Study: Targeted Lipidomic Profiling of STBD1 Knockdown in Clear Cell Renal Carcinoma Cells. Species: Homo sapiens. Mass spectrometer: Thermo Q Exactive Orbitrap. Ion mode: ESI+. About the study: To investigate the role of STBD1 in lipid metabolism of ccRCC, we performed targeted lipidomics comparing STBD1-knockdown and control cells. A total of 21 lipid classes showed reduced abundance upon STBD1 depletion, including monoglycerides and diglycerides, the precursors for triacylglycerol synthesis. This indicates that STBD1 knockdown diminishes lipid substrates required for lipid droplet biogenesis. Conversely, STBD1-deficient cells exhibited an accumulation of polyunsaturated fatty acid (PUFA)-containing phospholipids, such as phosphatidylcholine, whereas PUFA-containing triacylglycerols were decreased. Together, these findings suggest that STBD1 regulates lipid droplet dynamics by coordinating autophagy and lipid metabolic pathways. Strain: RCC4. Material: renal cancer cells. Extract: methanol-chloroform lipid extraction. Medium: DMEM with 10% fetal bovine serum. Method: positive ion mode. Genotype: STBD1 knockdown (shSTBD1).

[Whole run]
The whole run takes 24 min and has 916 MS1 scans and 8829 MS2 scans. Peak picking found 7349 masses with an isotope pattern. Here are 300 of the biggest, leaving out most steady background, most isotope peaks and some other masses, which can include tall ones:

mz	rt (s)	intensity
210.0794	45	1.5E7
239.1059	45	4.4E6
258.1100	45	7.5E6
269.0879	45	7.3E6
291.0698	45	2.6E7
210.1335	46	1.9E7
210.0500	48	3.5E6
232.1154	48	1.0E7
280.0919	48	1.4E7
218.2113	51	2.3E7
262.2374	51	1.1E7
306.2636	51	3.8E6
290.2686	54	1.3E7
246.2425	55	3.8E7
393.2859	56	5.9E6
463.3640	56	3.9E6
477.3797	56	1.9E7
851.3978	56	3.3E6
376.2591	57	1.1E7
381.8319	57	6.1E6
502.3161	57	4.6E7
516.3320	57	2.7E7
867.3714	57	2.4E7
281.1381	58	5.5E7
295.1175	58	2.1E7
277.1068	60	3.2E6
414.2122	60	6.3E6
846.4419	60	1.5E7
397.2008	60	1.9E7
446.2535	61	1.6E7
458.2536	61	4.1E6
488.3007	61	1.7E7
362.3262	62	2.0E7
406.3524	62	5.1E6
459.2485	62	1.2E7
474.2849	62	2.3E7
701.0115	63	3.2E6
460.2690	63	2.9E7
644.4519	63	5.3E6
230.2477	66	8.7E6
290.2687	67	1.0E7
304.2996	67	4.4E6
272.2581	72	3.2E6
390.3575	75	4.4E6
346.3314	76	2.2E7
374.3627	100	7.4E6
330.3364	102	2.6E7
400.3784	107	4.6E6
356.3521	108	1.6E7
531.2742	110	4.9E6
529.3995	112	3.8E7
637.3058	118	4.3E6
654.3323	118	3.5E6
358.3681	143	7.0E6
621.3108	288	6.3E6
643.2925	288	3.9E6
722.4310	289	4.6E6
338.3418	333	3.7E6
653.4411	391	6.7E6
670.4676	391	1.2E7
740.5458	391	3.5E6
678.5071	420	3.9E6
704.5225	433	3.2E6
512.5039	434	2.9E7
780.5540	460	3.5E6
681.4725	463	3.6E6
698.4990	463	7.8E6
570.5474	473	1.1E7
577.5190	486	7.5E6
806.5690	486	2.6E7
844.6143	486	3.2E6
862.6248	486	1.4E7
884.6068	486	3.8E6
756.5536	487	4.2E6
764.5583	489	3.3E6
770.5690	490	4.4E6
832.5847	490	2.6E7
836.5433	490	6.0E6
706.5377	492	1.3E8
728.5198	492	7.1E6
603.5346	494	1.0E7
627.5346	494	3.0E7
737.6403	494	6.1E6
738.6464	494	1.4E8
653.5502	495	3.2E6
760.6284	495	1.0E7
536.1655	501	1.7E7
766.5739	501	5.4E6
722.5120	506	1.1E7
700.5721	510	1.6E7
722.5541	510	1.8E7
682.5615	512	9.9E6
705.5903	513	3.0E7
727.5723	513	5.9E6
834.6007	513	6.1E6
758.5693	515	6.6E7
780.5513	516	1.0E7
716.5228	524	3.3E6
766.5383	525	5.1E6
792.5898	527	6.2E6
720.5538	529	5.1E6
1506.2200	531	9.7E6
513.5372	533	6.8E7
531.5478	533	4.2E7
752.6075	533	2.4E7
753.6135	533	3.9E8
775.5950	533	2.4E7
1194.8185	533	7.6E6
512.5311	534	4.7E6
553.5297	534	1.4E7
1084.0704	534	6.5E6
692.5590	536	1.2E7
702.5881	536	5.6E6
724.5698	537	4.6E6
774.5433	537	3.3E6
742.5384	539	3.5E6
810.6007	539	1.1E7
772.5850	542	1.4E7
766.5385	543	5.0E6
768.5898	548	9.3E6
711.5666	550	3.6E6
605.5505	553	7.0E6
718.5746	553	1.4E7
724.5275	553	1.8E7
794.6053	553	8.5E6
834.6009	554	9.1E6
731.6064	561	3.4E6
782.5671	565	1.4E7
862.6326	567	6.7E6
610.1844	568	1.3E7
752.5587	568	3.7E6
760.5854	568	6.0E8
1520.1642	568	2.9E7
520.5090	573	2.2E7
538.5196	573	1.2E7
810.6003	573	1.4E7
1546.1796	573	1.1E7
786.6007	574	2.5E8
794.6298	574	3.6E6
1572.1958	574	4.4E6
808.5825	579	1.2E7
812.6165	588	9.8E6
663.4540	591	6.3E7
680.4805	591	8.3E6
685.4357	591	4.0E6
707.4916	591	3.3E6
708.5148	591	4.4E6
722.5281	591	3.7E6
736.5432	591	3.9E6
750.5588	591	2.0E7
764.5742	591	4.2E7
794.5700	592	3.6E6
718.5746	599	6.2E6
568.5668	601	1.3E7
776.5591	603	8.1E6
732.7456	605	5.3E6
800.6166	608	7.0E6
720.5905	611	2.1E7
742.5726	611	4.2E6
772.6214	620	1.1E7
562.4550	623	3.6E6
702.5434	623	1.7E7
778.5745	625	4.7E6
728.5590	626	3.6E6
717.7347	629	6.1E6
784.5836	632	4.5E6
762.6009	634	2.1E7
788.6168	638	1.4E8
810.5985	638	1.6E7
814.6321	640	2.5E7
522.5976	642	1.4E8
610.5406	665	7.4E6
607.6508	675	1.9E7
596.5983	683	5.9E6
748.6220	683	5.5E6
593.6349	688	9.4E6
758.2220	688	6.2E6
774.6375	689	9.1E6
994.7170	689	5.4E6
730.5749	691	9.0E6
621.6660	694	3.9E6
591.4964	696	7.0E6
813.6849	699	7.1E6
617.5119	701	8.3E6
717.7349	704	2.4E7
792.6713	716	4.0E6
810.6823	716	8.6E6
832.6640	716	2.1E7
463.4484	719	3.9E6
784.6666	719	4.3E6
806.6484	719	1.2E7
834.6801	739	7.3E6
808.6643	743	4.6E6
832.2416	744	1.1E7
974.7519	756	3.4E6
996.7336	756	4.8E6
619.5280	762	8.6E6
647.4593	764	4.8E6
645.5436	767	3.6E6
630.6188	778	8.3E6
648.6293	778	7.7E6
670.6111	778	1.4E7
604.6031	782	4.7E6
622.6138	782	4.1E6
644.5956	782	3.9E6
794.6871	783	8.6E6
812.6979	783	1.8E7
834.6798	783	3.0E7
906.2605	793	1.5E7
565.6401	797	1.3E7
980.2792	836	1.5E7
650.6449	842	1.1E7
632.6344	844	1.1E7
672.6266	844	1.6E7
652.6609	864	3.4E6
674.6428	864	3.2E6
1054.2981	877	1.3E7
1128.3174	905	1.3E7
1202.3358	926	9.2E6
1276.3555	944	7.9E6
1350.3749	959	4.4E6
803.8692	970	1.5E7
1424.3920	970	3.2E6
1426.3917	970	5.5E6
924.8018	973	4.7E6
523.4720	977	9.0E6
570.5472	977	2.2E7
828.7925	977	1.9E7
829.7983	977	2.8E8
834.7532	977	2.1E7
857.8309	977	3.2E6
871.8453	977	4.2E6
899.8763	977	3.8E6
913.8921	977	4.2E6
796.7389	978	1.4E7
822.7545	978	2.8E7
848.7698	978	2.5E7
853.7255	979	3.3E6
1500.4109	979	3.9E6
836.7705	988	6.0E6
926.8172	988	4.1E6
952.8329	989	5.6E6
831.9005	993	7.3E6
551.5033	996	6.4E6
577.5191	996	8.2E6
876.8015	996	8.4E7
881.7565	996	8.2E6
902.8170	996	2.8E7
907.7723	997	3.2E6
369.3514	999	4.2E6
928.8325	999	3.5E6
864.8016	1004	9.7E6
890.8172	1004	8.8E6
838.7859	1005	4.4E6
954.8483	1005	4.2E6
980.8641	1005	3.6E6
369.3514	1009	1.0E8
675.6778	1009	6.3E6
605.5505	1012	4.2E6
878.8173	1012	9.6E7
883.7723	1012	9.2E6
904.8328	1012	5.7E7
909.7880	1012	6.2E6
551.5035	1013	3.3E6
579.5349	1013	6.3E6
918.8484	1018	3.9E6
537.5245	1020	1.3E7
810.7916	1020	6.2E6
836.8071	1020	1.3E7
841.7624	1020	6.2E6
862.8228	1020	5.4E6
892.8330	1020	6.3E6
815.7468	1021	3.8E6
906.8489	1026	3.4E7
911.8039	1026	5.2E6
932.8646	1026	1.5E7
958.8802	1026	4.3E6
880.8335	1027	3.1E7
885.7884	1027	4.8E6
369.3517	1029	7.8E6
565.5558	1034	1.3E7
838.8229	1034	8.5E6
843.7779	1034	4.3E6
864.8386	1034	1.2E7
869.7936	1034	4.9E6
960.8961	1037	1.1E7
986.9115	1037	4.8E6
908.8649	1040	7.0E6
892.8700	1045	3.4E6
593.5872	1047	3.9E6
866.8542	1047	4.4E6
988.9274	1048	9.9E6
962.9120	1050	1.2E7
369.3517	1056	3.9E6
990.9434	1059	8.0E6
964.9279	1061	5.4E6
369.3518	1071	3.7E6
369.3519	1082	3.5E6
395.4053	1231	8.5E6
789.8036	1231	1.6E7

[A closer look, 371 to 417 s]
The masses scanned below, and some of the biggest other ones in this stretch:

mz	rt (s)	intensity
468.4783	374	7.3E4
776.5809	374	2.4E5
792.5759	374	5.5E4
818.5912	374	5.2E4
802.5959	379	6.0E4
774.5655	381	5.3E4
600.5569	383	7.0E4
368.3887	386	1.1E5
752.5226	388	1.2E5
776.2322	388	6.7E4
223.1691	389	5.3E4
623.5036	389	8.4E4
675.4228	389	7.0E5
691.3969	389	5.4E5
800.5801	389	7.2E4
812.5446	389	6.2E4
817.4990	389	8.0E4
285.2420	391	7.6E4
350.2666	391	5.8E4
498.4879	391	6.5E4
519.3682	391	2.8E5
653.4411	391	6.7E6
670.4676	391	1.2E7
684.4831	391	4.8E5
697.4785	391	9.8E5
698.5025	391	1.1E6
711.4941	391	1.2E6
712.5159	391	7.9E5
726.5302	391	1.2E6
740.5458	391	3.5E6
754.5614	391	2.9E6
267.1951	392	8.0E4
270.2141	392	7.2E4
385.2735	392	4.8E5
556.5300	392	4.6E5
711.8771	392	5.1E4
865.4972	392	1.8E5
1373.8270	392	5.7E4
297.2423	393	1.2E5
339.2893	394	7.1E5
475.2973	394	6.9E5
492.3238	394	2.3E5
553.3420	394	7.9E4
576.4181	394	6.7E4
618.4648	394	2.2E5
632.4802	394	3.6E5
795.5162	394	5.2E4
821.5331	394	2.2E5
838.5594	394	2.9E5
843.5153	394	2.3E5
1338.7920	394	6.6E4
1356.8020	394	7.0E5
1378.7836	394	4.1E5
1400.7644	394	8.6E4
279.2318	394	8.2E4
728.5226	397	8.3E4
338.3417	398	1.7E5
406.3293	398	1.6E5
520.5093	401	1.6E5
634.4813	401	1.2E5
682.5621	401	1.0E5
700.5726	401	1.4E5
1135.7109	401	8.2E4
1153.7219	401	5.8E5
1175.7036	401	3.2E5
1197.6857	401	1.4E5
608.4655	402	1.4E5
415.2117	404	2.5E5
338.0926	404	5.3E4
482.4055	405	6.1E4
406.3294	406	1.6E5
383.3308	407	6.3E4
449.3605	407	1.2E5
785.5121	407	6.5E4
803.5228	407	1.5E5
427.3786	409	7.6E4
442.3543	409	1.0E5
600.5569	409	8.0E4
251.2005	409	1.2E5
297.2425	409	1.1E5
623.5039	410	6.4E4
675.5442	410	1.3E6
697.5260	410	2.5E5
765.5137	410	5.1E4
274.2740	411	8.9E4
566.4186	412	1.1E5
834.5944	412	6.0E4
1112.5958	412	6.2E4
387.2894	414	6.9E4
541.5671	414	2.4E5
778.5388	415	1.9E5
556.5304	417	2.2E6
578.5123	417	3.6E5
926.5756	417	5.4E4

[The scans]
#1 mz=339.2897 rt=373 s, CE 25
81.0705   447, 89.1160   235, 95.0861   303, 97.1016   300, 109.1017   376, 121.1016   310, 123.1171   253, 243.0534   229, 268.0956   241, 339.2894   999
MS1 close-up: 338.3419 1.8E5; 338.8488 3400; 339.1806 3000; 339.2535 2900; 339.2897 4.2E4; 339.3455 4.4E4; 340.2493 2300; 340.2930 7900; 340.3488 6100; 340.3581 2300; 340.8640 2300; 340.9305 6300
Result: Composition C21H39O3+; not identified further.
Peak formulas, by exact mass: 81.0705 C6H9+; 95.0861 C7H11+; 97.1016 C7H13+; 109.1017 C8H13+; 121.1016 C9H13+; 123.1171 C9H15+; 339.2894 C21H39O3+ (precursor)

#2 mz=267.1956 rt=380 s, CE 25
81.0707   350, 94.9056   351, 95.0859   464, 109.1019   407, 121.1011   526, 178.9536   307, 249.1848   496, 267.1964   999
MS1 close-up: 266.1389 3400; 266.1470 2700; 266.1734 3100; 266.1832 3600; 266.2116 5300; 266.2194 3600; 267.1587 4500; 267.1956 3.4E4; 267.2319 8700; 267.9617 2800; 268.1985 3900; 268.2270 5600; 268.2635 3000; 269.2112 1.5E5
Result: Composition C16H27O3+; not identified further.
Possible structures for C16H26O3 [M+H]+ (probability): CC12CCCC3COC4(CC(C)(C)C(O)(CC1)O4)C32: 0.04; COC(=O)C1=CCC(C(C)(O)CCC=C(C)C)CC1: 0.04; CC(CO)C1CCC(C)C2CCC3(C)C=CC12OO3: 0.03; other: 0.89
Peak formulas, by exact mass: 81.0707 C6H9+; 95.0859 C7H11+; 109.1019 C8H13+; 121.1011 C9H13+; 267.1964 C16H27O3+ (precursor)

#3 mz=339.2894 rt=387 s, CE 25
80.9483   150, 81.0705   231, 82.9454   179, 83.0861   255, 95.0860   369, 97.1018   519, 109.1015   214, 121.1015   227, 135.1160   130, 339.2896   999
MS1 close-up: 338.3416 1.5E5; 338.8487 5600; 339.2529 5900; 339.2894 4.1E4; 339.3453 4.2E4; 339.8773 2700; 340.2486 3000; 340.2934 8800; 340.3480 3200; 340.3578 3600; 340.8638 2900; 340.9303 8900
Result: Composition C21H39O3+; not identified further. Likely class: Glycerolipids.
Peak formulas, by exact mass: 81.0705 C6H9+; 83.0861 C6H11+; 95.0860 C7H11+; 97.1018 C7H13+; 109.1015 C8H13+; 121.1015 C9H13+; 339.2896 C21H39O3+ (precursor)

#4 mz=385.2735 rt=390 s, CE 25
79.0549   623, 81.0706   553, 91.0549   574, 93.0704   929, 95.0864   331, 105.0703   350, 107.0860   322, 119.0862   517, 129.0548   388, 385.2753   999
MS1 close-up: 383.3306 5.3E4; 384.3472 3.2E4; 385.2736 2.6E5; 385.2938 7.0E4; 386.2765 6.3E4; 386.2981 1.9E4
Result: Composition C25H37O3+; not identified further.
Peak formulas, by exact mass: 79.0549 C6H7+; 81.0706 C6H9+; 91.0549 C7H7+; 93.0704 C7H9+; 95.0864 C7H11+; 105.0703 C8H9+; 107.0860 C8H11+; 119.0862 C9H11+; 129.0548 C6H9O3+; 385.2753 C25H37O3+ (precursor)

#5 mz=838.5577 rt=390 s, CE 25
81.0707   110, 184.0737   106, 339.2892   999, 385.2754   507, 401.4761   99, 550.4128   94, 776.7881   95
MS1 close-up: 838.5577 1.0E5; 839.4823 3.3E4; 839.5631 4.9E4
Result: Composition C46H81NO10P+; not identified further.

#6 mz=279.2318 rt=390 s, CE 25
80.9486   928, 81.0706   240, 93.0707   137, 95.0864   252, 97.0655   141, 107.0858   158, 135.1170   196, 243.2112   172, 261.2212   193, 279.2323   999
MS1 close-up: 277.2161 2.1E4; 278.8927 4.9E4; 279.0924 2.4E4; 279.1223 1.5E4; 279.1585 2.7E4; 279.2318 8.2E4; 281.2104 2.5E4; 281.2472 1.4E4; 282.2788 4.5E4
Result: Composition C18H31O2+; not identified further. The spectrum may be mixed.
Peak formulas, by exact mass: 81.0706 C6H9+; 93.0707 C7H9+; 95.0864 C7H11+; 97.0655 C6H9O+; 107.0858 C8H11+; 135.1170 C10H15+; 243.2112 C18H27+ loss of 2 H2O; 279.2323 C18H31O2+ (precursor)

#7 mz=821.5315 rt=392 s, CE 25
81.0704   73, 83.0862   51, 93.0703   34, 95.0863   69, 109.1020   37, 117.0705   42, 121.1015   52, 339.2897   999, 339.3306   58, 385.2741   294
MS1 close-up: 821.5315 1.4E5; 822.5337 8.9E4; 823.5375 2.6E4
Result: Appears at about the same time as scan 5, and together they fit one molecule, C46H77O10P, as [M+NH4]+ there and [M+H]+ here. So this ion is probably C46H78O10P+.

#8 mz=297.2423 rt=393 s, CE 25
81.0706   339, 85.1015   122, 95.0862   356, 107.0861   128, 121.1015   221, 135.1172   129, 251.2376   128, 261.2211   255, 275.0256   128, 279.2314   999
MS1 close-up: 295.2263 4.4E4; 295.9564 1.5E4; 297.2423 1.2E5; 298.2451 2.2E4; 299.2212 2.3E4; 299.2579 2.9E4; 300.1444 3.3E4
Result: Composition C18H33O3+; not identified further.
Peak formulas, by exact mass: 81.0706 C6H9+; 85.1015 C6H13+; 95.0862 C7H11+; 107.0861 C8H11+; 121.1015 C9H13+; 135.1172 C10H15+; 251.2376 C17H31O+ loss of CH2O2

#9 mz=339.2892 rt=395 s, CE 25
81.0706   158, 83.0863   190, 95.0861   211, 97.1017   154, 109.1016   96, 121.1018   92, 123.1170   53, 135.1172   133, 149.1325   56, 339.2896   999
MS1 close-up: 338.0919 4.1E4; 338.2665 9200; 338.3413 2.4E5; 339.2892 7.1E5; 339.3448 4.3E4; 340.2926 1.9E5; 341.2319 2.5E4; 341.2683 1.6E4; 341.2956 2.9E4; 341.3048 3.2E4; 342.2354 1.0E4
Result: Composition C21H39O3+; not identified further.
Peak formulas, by exact mass: 81.0706 C6H9+; 83.0863 C6H11+; 95.0861 C7H11+; 97.1017 C7H13+; 109.1016 C8H13+; 121.1018 C9H13+; 123.1170 C9H15+; 135.1172 C10H15+; 149.1325 C11H17+; 339.2896 C21H39O3+ (precursor)

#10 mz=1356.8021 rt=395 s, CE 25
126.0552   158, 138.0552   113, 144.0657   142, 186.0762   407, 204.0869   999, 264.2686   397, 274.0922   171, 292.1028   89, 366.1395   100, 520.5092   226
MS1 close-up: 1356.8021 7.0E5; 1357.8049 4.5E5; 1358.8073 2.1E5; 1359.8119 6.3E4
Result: Composition C65H118N3O26+; not identified further.
Peak formulas, by exact mass: 126.0552 C6H8NO2+; 138.0552 C7H8NO2+; 144.0657 C6H10NO3+; 186.0762 C8H12NO4+; 204.0869 C8H14NO5+

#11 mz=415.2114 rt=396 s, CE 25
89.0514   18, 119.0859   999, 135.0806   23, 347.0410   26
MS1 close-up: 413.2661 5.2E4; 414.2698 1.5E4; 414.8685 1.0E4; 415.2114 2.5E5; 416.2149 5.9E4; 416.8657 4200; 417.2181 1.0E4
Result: Tentative composition C24H31O6+.
Possible structures (probability): Dimethyldibenzylidene sorbitol, Cc1ccc(C2OC3COC(c4ccc(C)c(C)c4)OC3C(C(O)CO)O2)cc1C as [M+H]+: 0.14; Schizandrin, COc1cc2c(c(OC)c1OC)-c1c(cc(OC)c(OC)c1OC)CC(C)(O)C(C)C2 as [M+H-H2O]+: 0.04; CCc1ccc(C2OC3COC(c4ccc(CC)cc4)OC3C(C(O)CO)O2)cc1 as [M+H]+: 0.04; other: 0.78
Peak formulas, by exact mass: 119.0859 C9H11+

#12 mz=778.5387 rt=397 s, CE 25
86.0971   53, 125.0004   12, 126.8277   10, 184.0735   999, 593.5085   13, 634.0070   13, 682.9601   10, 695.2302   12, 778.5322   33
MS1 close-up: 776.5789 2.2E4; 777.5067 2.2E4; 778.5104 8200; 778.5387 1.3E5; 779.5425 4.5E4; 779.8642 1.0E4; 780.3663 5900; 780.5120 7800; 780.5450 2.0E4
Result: Level 3: PC 36:6 | C44H76NO8P | [M+H]+. Only the total of carbons and double bonds is known.
Peak formulas, by exact mass: 86.0971 C5H12N+; 184.0735 C5H15NO4P+

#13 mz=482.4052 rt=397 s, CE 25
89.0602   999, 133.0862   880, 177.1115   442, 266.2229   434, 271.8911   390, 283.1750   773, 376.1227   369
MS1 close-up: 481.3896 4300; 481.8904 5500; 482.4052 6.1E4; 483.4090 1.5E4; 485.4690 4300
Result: Composition C25H56NO7+; not identified further. A better scan would help confirm this.

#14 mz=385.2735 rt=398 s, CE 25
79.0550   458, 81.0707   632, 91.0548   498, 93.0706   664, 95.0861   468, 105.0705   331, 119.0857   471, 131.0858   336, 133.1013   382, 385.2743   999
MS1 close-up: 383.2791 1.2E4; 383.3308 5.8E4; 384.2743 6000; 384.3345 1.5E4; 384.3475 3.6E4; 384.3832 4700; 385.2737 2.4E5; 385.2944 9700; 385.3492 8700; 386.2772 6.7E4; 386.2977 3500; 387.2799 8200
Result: Composition C25H37O3+; not identified further.
Peak formulas, by exact mass: 79.0550 C6H7+; 81.0707 C6H9+; 91.0548 C7H7+; 93.0706 C7H9+; 95.0861 C7H11+; 105.0705 C8H9+; 119.0857 C9H11+; 131.0858 C10H11+; 133.1013 C10H13+; 385.2743 C25H37O3+ (precursor)

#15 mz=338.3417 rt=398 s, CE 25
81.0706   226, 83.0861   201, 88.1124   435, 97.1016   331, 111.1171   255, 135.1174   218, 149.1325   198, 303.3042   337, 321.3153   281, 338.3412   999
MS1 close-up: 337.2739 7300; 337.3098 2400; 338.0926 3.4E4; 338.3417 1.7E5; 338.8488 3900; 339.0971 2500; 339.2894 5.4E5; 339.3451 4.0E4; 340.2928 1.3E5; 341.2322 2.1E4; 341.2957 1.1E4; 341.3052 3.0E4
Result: Low-mass fragments fit 135.1174 C10H15+, 111.1171 C8H15+, 97.1016 C7H13+, 88.1124 C5H14N+, 83.0861 C6H11+, 81.0706 C6H9+. Formula: undetermined. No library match.

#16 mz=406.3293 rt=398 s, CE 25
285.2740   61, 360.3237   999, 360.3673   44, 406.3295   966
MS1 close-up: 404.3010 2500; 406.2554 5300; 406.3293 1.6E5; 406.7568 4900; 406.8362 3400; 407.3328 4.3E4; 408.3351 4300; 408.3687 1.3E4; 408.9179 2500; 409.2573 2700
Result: Composition C23H45NNaO3+; not identified further.

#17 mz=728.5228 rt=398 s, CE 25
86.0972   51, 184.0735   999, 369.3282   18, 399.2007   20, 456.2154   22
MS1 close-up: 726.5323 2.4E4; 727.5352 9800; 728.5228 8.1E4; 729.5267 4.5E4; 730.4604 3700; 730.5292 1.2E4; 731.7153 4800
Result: Fragments are those of a phosphatidylcholine. Mass fits PC 32:3, C40H74NO8P, as [M+H]+.
Peak formulas, by exact mass: 86.0972 C5H12N+; 184.0735 C5H15NO4P+

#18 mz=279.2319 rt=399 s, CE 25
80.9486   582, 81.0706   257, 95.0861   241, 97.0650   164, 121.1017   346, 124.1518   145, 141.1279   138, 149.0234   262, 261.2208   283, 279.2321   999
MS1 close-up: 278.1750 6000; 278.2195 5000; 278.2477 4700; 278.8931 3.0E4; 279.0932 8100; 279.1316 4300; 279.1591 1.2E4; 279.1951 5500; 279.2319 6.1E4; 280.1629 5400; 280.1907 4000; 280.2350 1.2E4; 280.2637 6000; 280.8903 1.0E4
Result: Composition C18H31O2+; not identified further. A better scan would help confirm this.

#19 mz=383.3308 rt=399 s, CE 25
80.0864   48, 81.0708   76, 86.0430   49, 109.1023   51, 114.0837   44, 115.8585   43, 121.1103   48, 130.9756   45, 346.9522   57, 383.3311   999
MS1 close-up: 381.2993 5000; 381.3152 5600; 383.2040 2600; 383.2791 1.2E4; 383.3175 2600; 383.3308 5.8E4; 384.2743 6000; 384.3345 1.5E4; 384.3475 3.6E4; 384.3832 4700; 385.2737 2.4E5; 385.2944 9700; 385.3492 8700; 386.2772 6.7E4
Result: Tentative composition C27H43O+.

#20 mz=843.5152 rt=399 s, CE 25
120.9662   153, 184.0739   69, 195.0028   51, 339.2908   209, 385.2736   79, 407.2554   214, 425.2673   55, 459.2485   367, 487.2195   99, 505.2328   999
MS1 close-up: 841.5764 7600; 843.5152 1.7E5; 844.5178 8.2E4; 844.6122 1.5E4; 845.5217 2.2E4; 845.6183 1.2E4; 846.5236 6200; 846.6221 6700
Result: Elutes with scan 5, and together they fit one molecule, C46H77O10P, as [M+NH4]+ there and [M+Na]+ here. The ion is then C46H77NaO10P+.

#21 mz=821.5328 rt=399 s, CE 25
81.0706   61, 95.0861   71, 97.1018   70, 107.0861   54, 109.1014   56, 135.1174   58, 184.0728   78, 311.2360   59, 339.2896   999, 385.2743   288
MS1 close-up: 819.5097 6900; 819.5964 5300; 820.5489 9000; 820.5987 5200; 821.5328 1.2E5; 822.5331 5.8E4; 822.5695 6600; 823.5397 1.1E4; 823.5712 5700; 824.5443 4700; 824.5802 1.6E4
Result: Elutes with scan 5, and the two masses fit one molecule, C46H77O10P, as [M+NH4]+ there and [M+H]+ here. That would make the ion C46H78O10P+.

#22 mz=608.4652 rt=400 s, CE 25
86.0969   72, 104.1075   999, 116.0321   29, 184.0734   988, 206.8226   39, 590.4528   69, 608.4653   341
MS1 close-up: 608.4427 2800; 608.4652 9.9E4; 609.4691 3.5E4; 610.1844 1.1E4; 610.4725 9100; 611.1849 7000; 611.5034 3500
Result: lysophosphatidylcholine; LPC 24:0; C32H66NO7P; [M+H]+.
Peak formulas, by exact mass: 86.0969 C5H12N+; 104.1075 C5H14NO+; 184.0734 C5H15NO4P+; 608.4653 C32H67NO7P+ (precursor)

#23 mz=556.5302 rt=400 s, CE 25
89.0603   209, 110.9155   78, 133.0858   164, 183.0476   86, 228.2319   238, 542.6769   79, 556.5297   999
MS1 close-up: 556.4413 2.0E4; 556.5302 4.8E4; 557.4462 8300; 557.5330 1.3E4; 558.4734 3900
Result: Composition C34H70NO4+; not identified further. A better scan would help confirm this.

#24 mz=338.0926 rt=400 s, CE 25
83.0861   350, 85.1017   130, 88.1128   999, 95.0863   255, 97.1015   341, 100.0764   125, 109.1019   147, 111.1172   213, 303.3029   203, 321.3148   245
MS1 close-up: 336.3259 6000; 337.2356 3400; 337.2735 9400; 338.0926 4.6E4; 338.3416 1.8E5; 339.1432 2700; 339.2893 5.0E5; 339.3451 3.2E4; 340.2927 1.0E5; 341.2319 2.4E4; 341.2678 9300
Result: Low-mass fragments fit 111.1172 C8H15+, 109.1019 C8H13+, 100.0764 C5H10NO+, 97.1015 C7H13+, 95.0863 C7H11+, 88.1128 C5H14N+, 85.1017 C6H13+, 83.0861 C6H11+. Formula: undetermined. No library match. The spectrum may be mixed.

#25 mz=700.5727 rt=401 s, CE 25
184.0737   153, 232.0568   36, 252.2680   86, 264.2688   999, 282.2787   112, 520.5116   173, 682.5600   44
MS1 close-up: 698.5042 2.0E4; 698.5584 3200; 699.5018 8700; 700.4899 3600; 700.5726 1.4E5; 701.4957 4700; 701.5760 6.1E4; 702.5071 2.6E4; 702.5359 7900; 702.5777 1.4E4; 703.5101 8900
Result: Level 3: HexCer 18:1;O2/16:0 | C40H77NO8 | [M+H]+. Double-bond positions are not determined.
Peak formulas, by exact mass: 520.5116 C34H66NO2+

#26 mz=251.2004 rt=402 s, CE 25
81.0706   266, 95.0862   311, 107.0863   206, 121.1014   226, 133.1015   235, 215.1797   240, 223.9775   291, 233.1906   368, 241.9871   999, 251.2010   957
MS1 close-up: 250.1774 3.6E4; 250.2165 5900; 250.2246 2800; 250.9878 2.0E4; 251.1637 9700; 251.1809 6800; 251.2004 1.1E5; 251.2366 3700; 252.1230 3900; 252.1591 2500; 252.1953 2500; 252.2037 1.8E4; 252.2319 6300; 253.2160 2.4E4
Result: Composition C16H27O2+; not identified further.
Peak formulas, by exact mass: 81.0706 C6H9+; 95.0862 C7H11+; 107.0863 C8H11+; 121.1014 C9H13+; 133.1015 C10H13+; 215.1797 C16H23+ loss of 2 H2O; 233.1906 C16H25O+ loss of H2O; 251.2010 C16H27O2+ (precursor)

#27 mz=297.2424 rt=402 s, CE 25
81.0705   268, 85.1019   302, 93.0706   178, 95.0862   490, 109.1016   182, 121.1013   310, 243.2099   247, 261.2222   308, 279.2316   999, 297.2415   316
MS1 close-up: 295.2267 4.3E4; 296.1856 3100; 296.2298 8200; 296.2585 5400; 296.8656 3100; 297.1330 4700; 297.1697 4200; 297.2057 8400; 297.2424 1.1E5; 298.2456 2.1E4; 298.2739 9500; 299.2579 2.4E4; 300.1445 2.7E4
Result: Composition C18H33O3+; not identified further.
Peak formulas, by exact mass: 81.0705 C6H9+; 85.1019 C6H13+; 93.0706 C7H9+; 95.0862 C7H11+; 109.1016 C8H13+; 121.1013 C9H13+; 261.2222 C18H29O+ loss of 2 H2O; 297.2415 C18H33O3+ (precursor)

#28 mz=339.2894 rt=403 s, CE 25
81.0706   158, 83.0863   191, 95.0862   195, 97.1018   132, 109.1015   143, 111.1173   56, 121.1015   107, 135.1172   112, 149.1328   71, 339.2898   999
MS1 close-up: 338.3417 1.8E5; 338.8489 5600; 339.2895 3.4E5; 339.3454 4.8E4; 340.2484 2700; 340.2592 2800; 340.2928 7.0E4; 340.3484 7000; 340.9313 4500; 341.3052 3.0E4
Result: Composition C21H39O3+; not identified further.
Peak formulas, by exact mass: 81.0706 C6H9+; 83.0863 C6H11+; 95.0862 C7H11+; 97.1018 C7H13+; 109.1015 C8H13+; 111.1173 C8H15+; 121.1015 C9H13+; 135.1172 C10H15+; 149.1328 C11H17+; 339.2898 C21H39O3+ (precursor)

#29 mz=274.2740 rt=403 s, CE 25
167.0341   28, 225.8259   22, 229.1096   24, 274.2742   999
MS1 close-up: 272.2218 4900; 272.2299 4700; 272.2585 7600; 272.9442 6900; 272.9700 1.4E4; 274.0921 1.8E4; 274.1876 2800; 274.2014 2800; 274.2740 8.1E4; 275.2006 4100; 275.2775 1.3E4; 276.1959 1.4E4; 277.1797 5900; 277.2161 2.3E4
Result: Tentative composition C16H36NO2+.

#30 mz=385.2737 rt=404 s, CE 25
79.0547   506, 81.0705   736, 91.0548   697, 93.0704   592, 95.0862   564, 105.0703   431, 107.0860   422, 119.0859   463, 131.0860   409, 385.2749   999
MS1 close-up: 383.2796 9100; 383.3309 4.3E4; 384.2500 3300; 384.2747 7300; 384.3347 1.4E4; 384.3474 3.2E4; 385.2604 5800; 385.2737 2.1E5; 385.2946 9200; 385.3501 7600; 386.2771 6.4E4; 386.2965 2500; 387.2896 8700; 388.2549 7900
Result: Composition C25H37O3+; not identified further.
Peak formulas, by exact mass: 79.0547 C6H7+; 81.0705 C6H9+; 91.0548 C7H7+; 93.0704 C7H9+; 95.0862 C7H11+; 105.0703 C8H9+; 107.0860 C8H11+; 119.0859 C9H11+; 131.0860 C10H11+; 385.2749 C25H37O3+ (precursor)

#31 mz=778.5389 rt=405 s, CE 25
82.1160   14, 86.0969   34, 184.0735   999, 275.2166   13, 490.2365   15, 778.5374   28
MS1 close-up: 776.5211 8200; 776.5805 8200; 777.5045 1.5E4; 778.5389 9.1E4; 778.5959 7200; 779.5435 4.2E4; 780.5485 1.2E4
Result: Lipid: PC 36:6 (C44H76NO8P, [M+H]+).
Peak formulas, by exact mass: 184.0735 C5H15NO4P+; 778.5374 C44H77NO8P+ (precursor)

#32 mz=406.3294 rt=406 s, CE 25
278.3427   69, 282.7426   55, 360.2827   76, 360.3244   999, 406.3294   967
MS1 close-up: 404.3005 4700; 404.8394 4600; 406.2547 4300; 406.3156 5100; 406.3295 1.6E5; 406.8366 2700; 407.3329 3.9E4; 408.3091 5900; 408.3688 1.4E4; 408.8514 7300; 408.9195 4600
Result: Composition C23H45NNaO3+; not identified further.
Possible structures for C23H45NO3 [M+Na]+ (probability): Serinolamide A, CCCCCCCCCCCCCC=CCCC(=O)N(C)C(CO)COC: 0.12; 11-(dodecanoylamino)undecanoic acid, CCCCCCCCCCCC(=O)NCCCCCCCCCCC(=O)O: 0.04; other: 0.84
Peak formulas, by exact mass: 360.3244 C22H43NNaO+ loss of CH2O2; 406.3294 C23H45NNaO3+ (precursor)

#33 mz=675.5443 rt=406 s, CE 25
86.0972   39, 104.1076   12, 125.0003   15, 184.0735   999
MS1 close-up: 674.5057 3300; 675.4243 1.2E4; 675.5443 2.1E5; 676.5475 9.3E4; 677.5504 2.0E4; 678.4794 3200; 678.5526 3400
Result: Likely formula C37H75N2O6P ([M+H]+, ion C37H76N2O6P+).
Peak formulas, by exact mass: 184.0735 C5H15NO4P+

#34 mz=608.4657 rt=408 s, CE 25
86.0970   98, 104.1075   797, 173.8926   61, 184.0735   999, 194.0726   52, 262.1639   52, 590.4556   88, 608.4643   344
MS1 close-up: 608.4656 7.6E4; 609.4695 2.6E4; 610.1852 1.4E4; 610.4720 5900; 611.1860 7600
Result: LPC 24:0, C32H66NO7P, [M+H]+; lysophosphatidylcholine by its class-specific fragments.
Peak formulas, by exact mass: 86.0970 C5H12N+; 104.1075 C5H14NO+; 184.0735 C5H15NO4P+; 590.4556 C32H65NO6P+ loss of H2O; 608.4643 C32H67NO7P+ (precursor)

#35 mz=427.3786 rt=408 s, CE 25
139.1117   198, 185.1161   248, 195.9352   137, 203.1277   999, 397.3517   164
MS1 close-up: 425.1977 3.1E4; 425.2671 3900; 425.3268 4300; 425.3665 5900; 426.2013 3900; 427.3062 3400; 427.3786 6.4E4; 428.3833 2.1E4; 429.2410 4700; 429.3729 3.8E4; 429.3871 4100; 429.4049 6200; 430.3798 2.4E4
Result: Tentative composition C26H51O4+. This spectrum alone may not be enough to confirm it.

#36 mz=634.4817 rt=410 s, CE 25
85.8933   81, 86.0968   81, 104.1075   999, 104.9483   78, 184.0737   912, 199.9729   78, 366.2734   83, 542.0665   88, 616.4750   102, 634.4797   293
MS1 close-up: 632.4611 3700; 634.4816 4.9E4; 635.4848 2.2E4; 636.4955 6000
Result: Likely formula C34H68NO7P ([M+H]+, ion C34H69NO7P+).
Peak formulas, by exact mass: 86.0968 C5H12N+; 104.1075 C5H14NO+; 184.0737 C5H15NO4P+; 634.4797 C34H69NO7P+ (precursor)

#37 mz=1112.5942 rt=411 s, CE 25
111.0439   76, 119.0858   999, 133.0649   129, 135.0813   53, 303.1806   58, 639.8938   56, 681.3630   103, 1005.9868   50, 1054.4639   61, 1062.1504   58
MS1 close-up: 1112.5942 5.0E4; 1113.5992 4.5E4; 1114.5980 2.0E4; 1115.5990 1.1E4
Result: Low-mass fragments fit 135.0813 C9H11O+, 119.0858 C9H11+. Formula: undetermined. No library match.

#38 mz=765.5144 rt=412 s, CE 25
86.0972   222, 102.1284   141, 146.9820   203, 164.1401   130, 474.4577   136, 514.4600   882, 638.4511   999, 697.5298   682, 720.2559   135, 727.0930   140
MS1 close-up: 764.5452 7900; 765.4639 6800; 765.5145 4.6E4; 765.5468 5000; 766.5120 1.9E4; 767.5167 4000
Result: Low-mass fragments fit 164.1401 C6H18N3O2+, 102.1284 C6H16N+, 86.0972 C5H12N+. Often a marker: 86.0972 (leucine or isoleucine immonium); isomers are possible. Formula: undetermined. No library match.

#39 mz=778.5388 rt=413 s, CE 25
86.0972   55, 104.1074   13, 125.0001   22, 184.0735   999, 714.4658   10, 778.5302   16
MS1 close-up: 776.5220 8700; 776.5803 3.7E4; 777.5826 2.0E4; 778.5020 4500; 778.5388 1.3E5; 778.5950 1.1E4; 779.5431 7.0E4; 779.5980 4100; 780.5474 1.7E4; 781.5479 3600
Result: PC 36:6, C44H76NO8P, [M+H]+; phosphatidylcholine by its class-specific fragments.
Peak formulas, by exact mass: 86.0972 C5H12N+; 184.0735 C5H15NO4P+

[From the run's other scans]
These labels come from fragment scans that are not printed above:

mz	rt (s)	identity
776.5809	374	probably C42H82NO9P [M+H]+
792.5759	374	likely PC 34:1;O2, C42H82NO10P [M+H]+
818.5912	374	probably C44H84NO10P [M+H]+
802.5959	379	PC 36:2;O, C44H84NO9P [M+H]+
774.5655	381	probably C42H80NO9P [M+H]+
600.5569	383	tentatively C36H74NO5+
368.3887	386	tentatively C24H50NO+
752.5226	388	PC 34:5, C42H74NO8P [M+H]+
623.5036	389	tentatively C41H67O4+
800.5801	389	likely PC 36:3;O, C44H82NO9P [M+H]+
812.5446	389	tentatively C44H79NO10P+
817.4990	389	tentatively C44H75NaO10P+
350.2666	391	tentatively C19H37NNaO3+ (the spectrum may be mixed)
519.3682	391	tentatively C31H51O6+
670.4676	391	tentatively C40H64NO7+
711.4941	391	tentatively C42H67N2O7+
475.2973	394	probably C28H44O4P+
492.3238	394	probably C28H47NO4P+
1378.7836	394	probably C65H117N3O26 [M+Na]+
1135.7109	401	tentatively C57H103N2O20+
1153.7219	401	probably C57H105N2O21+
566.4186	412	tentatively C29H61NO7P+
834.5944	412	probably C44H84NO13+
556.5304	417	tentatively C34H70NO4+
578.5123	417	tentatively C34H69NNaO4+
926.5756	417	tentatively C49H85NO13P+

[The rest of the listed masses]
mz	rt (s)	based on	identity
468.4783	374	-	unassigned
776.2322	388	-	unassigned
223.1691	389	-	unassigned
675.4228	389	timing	probably [M+Na]+ of the molecule that gives 670.4676 (tentatively C40H60O7)
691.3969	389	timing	probably [M+K]+ of the molecule that gives 670.4676 (tentatively C40H60O7)
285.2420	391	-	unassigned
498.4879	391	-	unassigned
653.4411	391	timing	probably [M+H]+ of the molecule that gives 670.4676 (tentatively C40H60O7)
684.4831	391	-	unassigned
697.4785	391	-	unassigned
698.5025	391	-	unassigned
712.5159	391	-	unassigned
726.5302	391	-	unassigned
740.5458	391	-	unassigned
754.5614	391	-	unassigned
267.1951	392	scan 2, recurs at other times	C16H27O3+ (perhaps background, or a peak's tail)
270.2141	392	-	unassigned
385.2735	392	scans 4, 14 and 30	C25H37O3+
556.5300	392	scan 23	probably C34H70NO4+
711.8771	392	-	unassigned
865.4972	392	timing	probably [M+2Na-H]+ of the molecule that gives 838.5594 (C46H77O10P)
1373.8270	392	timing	probably [M+NH4]+ of the molecule that gives 1378.7836 (C65H117N3O26)
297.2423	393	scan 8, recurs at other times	C18H33O3+ (perhaps background, or a peak's tail)
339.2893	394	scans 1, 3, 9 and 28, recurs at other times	C21H39O3+ (perhaps background, or a peak's tail)
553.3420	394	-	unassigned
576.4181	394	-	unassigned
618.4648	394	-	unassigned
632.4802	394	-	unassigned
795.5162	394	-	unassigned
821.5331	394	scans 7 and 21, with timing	probably [M+H]+ of the molecule that gives 838.5594 (C46H77O10P)
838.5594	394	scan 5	probably C46H81NO10P+, which with 821.5331, 843.5153 and 865.4972 fits [M+NH4]+ of C46H77O10P
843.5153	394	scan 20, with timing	probably [M+Na]+ of the molecule that gives 838.5594 (C46H77O10P)
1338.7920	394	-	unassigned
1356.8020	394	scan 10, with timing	probably [M+H]+ of the molecule that gives 1378.7836 (C65H117N3O26)
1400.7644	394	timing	probably [M+2Na-H]+ of the molecule that gives 1378.7836 (C65H117N3O26)
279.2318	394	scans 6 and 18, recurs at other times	C18H31O2+ (the spectrum may be mixed) (perhaps background, or a peak's tail)
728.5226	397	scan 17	PC 32:3, C40H74NO8P [M+H]+
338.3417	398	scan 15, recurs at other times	unassigned (perhaps background, or a peak's tail)
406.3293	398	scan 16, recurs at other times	probably C23H45NNaO3+ (perhaps background, or a peak's tail)
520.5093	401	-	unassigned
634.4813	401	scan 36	probably C34H68NO7P [M+H]+
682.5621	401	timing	probably [M+H-H2O]+ of the molecule that gives 700.5726 (HexCer 18:1;O2/16:0)
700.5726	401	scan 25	HexCer 18:1;O2/16:0, C40H77NO8 [M+H]+
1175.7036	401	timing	probably [M+Na]+ of the molecule that gives 1153.7219 (C57H104N2O21)
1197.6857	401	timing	probably [M+2Na-H]+ of the molecule that gives 1153.7219 (C57H104N2O21)
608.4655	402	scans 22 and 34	LPC 24:0, C32H66NO7P [M+H]+
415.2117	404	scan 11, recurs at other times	tentatively C24H31O6+ (perhaps background, or a peak's tail)
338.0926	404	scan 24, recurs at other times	unassigned (perhaps background, or a peak's tail)
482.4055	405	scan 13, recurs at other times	probably C25H56NO7+ (perhaps background, or a peak's tail)
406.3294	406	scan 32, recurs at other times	C23H45NNaO3+ (perhaps background, or a peak's tail)
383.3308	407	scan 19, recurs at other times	tentatively C27H43O+ (perhaps background, or a peak's tail)
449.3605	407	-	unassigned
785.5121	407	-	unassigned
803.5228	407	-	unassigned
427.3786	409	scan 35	tentatively C26H51O4+
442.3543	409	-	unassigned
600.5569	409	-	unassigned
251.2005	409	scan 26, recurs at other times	C16H27O2+ (perhaps background, or a peak's tail)
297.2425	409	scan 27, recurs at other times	C18H33O3+ (perhaps background, or a peak's tail)
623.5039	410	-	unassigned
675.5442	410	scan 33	probably C37H75N2O6P [M+H]+
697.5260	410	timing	probably [M+Na]+ of the molecule that gives 675.5442 (C37H75N2O6P)
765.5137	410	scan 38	unassigned
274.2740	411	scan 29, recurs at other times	tentatively C16H36NO2+ (perhaps background, or a peak's tail)
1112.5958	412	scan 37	unassigned
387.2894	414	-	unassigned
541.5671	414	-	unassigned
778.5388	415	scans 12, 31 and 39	PC 36:6, C44H76NO8P [M+H]+

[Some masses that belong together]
- At 391 s, 4 masses probably come from one molecule, C40H60O7: 670.4676 [M+NH4]+, 653.4411 [M+H]+, 675.4228 [M+Na]+ and 691.3969 [M+K]+.
- At 394 s, 4 masses probably come from one molecule, C65H117N3O26: 1378.7836 [M+Na]+, 1356.8020 [M+H]+, 1373.8270 [M+NH4]+ and 1400.7644 [M+2Na-H]+.
- At 394 s, 4 masses probably come from one molecule, C46H77O10P: 838.5594 [M+NH4]+, 821.5331 [M+H]+, 843.5153 [M+Na]+ and 865.4972 [M+2Na-H]+.
- At 401 s, 2 masses probably come from one molecule, HexCer 18:1;O2/16:0 (C40H77NO8): 700.5726 [M+H]+ and 682.5621 [M+H-H2O]+.
- At 401 s, 3 masses probably come from one molecule, C57H104N2O21: 1153.7219 [M+H]+, 1175.7036 [M+Na]+ and 1197.6857 [M+2Na-H]+.
- At 410 s, 2 masses probably come from one molecule, C37H75N2O6P: 675.5442 [M+H]+ and 697.5260 [M+Na]+.